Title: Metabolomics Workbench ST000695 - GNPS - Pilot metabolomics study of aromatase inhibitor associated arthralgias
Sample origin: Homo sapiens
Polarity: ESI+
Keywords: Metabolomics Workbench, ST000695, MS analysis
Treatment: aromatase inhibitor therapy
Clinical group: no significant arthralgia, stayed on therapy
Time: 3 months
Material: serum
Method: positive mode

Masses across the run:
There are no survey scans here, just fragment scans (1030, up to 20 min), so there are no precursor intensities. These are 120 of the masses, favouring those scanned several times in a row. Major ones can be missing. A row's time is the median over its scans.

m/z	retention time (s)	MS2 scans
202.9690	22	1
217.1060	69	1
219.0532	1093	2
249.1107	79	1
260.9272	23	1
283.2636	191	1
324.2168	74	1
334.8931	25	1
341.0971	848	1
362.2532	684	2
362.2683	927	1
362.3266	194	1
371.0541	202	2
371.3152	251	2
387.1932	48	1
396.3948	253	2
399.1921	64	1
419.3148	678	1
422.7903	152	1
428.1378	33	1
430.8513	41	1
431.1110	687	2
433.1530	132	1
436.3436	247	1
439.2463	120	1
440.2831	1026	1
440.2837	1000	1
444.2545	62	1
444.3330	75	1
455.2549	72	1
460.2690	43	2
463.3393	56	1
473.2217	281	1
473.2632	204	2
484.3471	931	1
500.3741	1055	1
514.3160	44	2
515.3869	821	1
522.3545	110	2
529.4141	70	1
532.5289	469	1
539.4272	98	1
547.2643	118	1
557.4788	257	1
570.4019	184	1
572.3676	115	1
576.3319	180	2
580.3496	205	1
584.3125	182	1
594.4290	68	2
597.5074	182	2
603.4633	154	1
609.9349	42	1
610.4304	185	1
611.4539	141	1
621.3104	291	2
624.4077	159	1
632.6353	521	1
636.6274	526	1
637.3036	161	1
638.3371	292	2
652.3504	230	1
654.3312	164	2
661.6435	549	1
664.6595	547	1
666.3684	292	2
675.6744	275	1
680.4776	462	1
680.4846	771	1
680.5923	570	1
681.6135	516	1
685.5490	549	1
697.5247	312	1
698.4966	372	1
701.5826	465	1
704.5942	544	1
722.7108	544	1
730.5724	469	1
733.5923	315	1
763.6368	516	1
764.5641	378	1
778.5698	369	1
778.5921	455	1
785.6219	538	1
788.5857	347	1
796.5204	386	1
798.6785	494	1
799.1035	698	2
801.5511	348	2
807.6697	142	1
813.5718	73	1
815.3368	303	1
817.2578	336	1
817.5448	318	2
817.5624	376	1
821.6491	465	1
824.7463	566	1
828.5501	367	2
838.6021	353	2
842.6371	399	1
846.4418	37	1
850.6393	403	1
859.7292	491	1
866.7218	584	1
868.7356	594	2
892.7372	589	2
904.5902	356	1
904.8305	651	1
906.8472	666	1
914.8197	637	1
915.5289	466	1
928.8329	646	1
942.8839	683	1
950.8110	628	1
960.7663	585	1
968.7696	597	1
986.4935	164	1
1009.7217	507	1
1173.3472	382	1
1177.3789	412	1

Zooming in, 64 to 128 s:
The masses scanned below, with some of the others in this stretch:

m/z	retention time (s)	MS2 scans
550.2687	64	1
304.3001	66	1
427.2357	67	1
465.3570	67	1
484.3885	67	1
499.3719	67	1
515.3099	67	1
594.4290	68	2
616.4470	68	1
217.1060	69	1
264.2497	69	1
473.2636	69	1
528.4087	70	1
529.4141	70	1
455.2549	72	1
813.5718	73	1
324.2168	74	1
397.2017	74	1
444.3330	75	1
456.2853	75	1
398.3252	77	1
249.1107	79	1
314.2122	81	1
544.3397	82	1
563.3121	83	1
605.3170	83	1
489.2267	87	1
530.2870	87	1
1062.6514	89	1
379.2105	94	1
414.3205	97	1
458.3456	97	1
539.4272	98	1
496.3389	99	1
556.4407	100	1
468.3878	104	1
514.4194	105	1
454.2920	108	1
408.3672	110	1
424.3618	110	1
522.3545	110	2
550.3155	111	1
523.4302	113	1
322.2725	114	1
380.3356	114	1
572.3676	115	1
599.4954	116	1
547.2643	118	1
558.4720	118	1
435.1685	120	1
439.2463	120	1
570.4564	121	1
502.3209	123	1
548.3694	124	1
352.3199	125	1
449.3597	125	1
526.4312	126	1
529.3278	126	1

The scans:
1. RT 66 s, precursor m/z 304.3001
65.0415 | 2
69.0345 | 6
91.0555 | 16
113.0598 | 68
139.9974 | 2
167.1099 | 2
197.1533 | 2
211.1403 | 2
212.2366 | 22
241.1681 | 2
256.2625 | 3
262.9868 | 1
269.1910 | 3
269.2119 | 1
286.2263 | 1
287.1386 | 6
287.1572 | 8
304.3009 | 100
Composition C21H38N+; not identified further. A better scan would help confirm this.

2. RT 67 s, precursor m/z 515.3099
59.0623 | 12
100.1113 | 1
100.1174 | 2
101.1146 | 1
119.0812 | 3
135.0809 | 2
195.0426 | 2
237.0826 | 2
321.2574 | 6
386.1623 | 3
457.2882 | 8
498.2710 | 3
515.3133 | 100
Fragments with one fitting formula: 119.0812 C4H11N2O2+, 100.1113 C6H14N+.

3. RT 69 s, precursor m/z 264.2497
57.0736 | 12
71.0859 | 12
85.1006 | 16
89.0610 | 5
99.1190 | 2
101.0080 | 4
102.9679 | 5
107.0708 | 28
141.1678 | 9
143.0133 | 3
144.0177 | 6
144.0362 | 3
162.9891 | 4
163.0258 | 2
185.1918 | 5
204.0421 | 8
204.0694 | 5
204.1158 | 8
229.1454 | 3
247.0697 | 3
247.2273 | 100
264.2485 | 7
Unassigned.

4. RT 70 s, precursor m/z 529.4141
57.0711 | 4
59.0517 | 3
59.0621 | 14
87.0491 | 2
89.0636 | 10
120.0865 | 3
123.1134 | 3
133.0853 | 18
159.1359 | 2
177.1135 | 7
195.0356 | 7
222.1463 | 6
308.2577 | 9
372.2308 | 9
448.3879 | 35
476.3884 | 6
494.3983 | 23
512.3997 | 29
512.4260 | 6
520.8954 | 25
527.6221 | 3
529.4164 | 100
Ion formula probably C26H58NO9+. The selected precursor is its M+1 isotope peak.

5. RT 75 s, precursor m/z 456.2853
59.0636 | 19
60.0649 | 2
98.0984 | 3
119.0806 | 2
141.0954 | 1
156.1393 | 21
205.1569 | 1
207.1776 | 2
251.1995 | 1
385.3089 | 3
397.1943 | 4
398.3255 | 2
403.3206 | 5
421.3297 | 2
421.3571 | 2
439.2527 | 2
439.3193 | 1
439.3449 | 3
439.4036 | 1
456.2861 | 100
Fragments with one fitting formula: 156.1393 C9H18NO+, 119.0806 C4H11N2O2+.

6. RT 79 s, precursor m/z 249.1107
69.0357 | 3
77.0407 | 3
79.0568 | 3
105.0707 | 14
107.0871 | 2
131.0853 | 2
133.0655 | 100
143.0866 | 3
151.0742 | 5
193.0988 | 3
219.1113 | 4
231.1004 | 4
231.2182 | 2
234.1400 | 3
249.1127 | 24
Ion formula probably C14H17O4+. This spectrum alone may not be enough to confirm it.

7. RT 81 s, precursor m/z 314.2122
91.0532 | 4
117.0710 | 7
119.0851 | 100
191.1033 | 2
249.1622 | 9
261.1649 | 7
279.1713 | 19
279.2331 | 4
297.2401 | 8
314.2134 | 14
Ranked ion formulas (unconfirmed): C20H28NO2+, score 0.55. If right, neutral C20H27NO2, [M+H]+. Fragments with one fitting formula: 117.0710 C9H9+.

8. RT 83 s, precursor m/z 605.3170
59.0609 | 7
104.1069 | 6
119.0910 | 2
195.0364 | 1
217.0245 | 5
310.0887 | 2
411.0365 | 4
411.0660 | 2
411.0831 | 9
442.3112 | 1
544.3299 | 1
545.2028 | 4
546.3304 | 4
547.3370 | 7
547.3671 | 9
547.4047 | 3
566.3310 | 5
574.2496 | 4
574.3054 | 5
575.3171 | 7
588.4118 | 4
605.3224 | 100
Fragments with one fitting formula: 104.1069 C5H14NO+, 59.0609 C2H7N2+. Commonly read as 104.1069 (choline), though other structures fit.

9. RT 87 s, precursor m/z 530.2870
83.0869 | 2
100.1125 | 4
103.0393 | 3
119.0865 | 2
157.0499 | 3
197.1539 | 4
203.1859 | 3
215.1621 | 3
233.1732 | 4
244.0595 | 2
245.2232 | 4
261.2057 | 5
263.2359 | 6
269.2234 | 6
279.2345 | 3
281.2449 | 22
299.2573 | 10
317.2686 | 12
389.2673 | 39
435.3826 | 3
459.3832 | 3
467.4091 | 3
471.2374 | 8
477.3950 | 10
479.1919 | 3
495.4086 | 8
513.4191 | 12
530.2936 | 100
Precursor loses C2H8NO4P to 389.2673. Fragments with one fitting formula: 119.0865 C9H11+, 103.0393 C4H7O3+, 100.1125 C6H14N+, 83.0869 C6H11+.

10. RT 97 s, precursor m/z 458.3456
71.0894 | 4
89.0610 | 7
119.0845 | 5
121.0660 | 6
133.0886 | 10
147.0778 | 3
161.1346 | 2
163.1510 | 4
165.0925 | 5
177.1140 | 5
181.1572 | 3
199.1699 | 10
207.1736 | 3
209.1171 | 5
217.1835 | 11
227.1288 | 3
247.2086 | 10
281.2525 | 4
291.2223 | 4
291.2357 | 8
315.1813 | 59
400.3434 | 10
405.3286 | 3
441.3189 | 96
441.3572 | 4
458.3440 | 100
Ranked ion formulas (unconfirmed): C25H48NO6+, score 0.84. If right, neutral C25H44O6, [M+NH4]+. Under C25H48NO6+: assigned ions: 441.3189 C25H45O6+, 400.3434 C23H46NO4+, 315.1813 C16H27O6+. Precursor loses NH3 to 441.3189.

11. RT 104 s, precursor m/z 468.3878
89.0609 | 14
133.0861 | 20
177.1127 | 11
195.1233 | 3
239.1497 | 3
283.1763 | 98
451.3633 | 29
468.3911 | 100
Assigned ions: 451.3633 C24H51O7+, 283.1763 C12H27O7+. C24H54NO7+; most likely C24H50O7 as [M+NH4]+. No structure assigned.
Chance of each structure for C24H50O7 [M+NH4]+:
- Hexaethylene glycol monododecyl ether, CCCCCCCCCCCCOCCOCCOCCOCCOCCOCCO, p=0.45
- CCCCCCCCCCC(C)OCCOCCOCCOCCOCCOCCO (in silico), p=0.04
- CCCCCCCC(CCCC)OCCOCCOCCOCCOCCOCCO, p=0.03
- not listed, p=0.48

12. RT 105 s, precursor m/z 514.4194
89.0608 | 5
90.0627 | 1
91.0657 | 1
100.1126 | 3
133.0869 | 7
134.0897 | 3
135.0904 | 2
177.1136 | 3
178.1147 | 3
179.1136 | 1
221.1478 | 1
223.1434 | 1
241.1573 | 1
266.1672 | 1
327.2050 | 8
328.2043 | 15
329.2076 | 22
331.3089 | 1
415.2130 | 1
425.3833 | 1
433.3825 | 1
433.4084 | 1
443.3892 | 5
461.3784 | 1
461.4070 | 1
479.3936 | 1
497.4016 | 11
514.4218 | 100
Ion formula probably C26H58NO8+. The selected precursor is its M+2 isotope peak.

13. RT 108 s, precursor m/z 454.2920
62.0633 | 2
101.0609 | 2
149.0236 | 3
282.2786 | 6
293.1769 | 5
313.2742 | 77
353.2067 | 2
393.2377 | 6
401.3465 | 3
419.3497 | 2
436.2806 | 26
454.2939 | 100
lysophosphatidylethanolamine; LPE 16:0; C21H44NO7P; [M+H]+.

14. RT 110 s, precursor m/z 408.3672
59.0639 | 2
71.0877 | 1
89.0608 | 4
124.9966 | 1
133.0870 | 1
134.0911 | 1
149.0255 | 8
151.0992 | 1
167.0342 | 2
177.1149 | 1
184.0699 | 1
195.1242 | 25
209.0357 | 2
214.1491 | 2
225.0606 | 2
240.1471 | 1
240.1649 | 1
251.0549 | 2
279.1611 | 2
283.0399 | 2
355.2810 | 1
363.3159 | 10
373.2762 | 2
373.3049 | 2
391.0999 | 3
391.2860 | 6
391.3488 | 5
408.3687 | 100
Ion formula probably C22H50NO5+.

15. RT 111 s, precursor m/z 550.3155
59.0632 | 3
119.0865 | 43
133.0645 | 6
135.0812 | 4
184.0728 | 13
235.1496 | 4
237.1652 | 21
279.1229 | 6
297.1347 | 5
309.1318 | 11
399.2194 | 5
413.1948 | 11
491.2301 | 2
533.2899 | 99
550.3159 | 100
Ranked ion formulas (unconfirmed): C33H44NO6+, score 0.57; C25H48N3O8S+, score 0.15; C28H49NNaO6S+, score 0.13. Precursor loses NH3 to 533.2899. Fragments with one fitting formula: 119.0865 C9H11+.

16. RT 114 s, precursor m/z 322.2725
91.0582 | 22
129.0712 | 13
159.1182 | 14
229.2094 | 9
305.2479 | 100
Ranked ion formulas (unconfirmed): C20H36NO2+, score 0.87. Precursor loses NH3 to 305.2479.

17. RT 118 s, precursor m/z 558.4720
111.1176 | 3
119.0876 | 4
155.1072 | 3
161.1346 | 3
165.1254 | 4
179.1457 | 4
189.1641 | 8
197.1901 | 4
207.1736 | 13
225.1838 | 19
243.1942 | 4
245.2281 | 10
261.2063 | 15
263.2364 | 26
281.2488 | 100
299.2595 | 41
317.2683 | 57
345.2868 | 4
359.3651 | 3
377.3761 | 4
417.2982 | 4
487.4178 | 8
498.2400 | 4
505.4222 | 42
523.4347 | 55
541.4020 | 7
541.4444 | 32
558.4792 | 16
Assigned ions: 317.2683 C18H37O4+, 281.2488 C18H33O2+. Ion formula probably C32H64NO6+.

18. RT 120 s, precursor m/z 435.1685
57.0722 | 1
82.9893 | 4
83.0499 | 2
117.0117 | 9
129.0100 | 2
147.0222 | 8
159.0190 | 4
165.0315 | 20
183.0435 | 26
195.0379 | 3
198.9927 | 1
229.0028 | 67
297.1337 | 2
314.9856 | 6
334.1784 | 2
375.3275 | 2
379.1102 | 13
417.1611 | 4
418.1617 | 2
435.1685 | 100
C19H33O7P2+; most likely C19H32O7P2 as [M+H]+. No structure assigned. Class: Benzene and substituted derivatives.
Chance of each structure for C19H32O7P2 [M+H]+:
- CC(C)(C)c1ccc(OP2OCC(CO)(COP(O)O)CO2)c(C(C)(C)C)c1 (in silico), p=0.20
- not listed, p=0.80

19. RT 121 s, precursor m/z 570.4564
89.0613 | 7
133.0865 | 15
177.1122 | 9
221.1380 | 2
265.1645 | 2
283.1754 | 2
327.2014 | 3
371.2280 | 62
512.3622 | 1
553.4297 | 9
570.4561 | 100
C29H64NO9+; most likely C29H60O9 as [M+NH4]+. No structure assigned. Class: Organooxygen compounds.
Chance of each structure for C29H60O9 [M+NH4]+:
- CCCCCCCCCCCC(C)OCCOCCOCCOCCOCCOCCOCCOCCO, p=0.23
- CCCCCCCCCCCCCOCCOCCOCCOCCOCCOCCOCCOCCO, p=0.06
- CCCCCCC(CCCCCC)OCCOCCOCCOCCOCCOCCOCCOCCO (in silico), p=0.03
- not listed, p=0.68

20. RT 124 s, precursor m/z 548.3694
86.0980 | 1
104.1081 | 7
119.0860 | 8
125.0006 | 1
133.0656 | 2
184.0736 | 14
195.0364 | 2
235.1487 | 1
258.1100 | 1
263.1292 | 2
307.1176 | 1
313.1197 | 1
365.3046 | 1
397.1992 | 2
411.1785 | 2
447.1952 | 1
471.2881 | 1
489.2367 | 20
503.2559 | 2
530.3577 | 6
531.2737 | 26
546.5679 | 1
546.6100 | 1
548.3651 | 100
Fragments: 184.0736 C5H15NO4P+, 119.0860 C9H11+. Level 3: LPC 20:2 | C28H54NO7P | [M+H]+.

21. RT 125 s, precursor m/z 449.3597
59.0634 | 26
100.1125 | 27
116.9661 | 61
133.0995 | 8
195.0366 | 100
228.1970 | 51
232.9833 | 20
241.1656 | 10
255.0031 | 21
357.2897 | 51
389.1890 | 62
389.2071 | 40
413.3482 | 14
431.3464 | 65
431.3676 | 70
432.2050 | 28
Ion formula probably C26H50NaO4+. This spectrum alone may not be enough to confirm it.

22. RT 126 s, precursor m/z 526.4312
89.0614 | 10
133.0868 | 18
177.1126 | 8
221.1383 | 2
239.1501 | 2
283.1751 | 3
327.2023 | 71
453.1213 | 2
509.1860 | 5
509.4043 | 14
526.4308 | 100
C27H60NO8+; most likely C27H56O8 as [M+NH4]+. No structure assigned. Class: Organooxygen compounds.

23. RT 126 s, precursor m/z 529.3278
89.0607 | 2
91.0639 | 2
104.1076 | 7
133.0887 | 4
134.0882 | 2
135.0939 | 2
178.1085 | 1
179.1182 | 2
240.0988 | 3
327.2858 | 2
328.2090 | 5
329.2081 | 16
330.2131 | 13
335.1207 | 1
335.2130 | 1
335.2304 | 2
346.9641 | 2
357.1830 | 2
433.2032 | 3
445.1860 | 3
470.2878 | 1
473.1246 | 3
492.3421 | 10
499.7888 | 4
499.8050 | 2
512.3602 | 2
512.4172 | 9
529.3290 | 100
Fragments with one fitting formula: 104.1076 C5H14NO+, 89.0607 C4H9O2+. Commonly read as 104.1076 (choline), though other structures fit.

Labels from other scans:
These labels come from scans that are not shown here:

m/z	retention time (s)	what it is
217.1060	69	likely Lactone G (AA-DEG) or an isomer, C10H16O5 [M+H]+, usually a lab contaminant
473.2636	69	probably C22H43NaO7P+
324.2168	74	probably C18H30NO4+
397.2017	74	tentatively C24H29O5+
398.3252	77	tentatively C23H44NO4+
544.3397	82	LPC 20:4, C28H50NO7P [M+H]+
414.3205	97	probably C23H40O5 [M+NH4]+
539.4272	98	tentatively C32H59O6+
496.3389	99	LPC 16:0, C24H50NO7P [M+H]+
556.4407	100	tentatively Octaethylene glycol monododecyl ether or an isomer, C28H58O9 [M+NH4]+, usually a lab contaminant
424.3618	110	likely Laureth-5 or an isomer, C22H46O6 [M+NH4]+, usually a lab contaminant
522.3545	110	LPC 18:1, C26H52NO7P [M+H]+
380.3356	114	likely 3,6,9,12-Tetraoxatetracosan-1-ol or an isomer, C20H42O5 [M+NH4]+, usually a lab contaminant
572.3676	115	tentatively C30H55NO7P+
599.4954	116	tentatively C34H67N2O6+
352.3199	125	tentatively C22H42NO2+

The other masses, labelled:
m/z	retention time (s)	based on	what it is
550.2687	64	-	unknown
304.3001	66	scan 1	probably C21H38N+
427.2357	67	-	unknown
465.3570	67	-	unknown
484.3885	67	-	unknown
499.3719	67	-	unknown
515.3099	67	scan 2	unknown
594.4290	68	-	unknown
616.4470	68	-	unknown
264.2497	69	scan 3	unknown
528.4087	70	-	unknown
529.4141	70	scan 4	perhaps an isotope peak of C26H58NO9+
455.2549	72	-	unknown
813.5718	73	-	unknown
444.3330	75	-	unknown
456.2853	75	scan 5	unknown
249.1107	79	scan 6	tentatively C14H17O4+
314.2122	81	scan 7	unknown
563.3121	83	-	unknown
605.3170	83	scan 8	unknown
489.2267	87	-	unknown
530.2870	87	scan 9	unknown
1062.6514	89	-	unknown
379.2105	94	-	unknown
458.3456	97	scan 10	unknown
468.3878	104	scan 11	probably C24H50O7 [M+NH4]+, in a PEG-type series, so probably a contaminant
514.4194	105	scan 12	perhaps an isotope peak of C26H58NO8+
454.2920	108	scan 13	LPE 16:0, C21H44NO7P [M+H]+
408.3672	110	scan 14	tentatively C22H50NO5+
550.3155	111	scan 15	unknown
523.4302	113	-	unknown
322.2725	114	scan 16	unknown
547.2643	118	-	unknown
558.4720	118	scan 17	tentatively C32H64NO6+
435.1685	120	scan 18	probably C19H32O7P2 [M+H]+
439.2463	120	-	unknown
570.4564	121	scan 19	probably C29H60O9 [M+NH4]+, in a PEG-type series, so probably a contaminant
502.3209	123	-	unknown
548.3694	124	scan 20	LPC 20:2, C28H54NO7P [M+H]+
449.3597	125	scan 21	tentatively C26H50NaO4+
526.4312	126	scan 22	probably C27H56O8 [M+NH4]+, in a PEG-type series, so probably a contaminant
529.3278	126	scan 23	unknown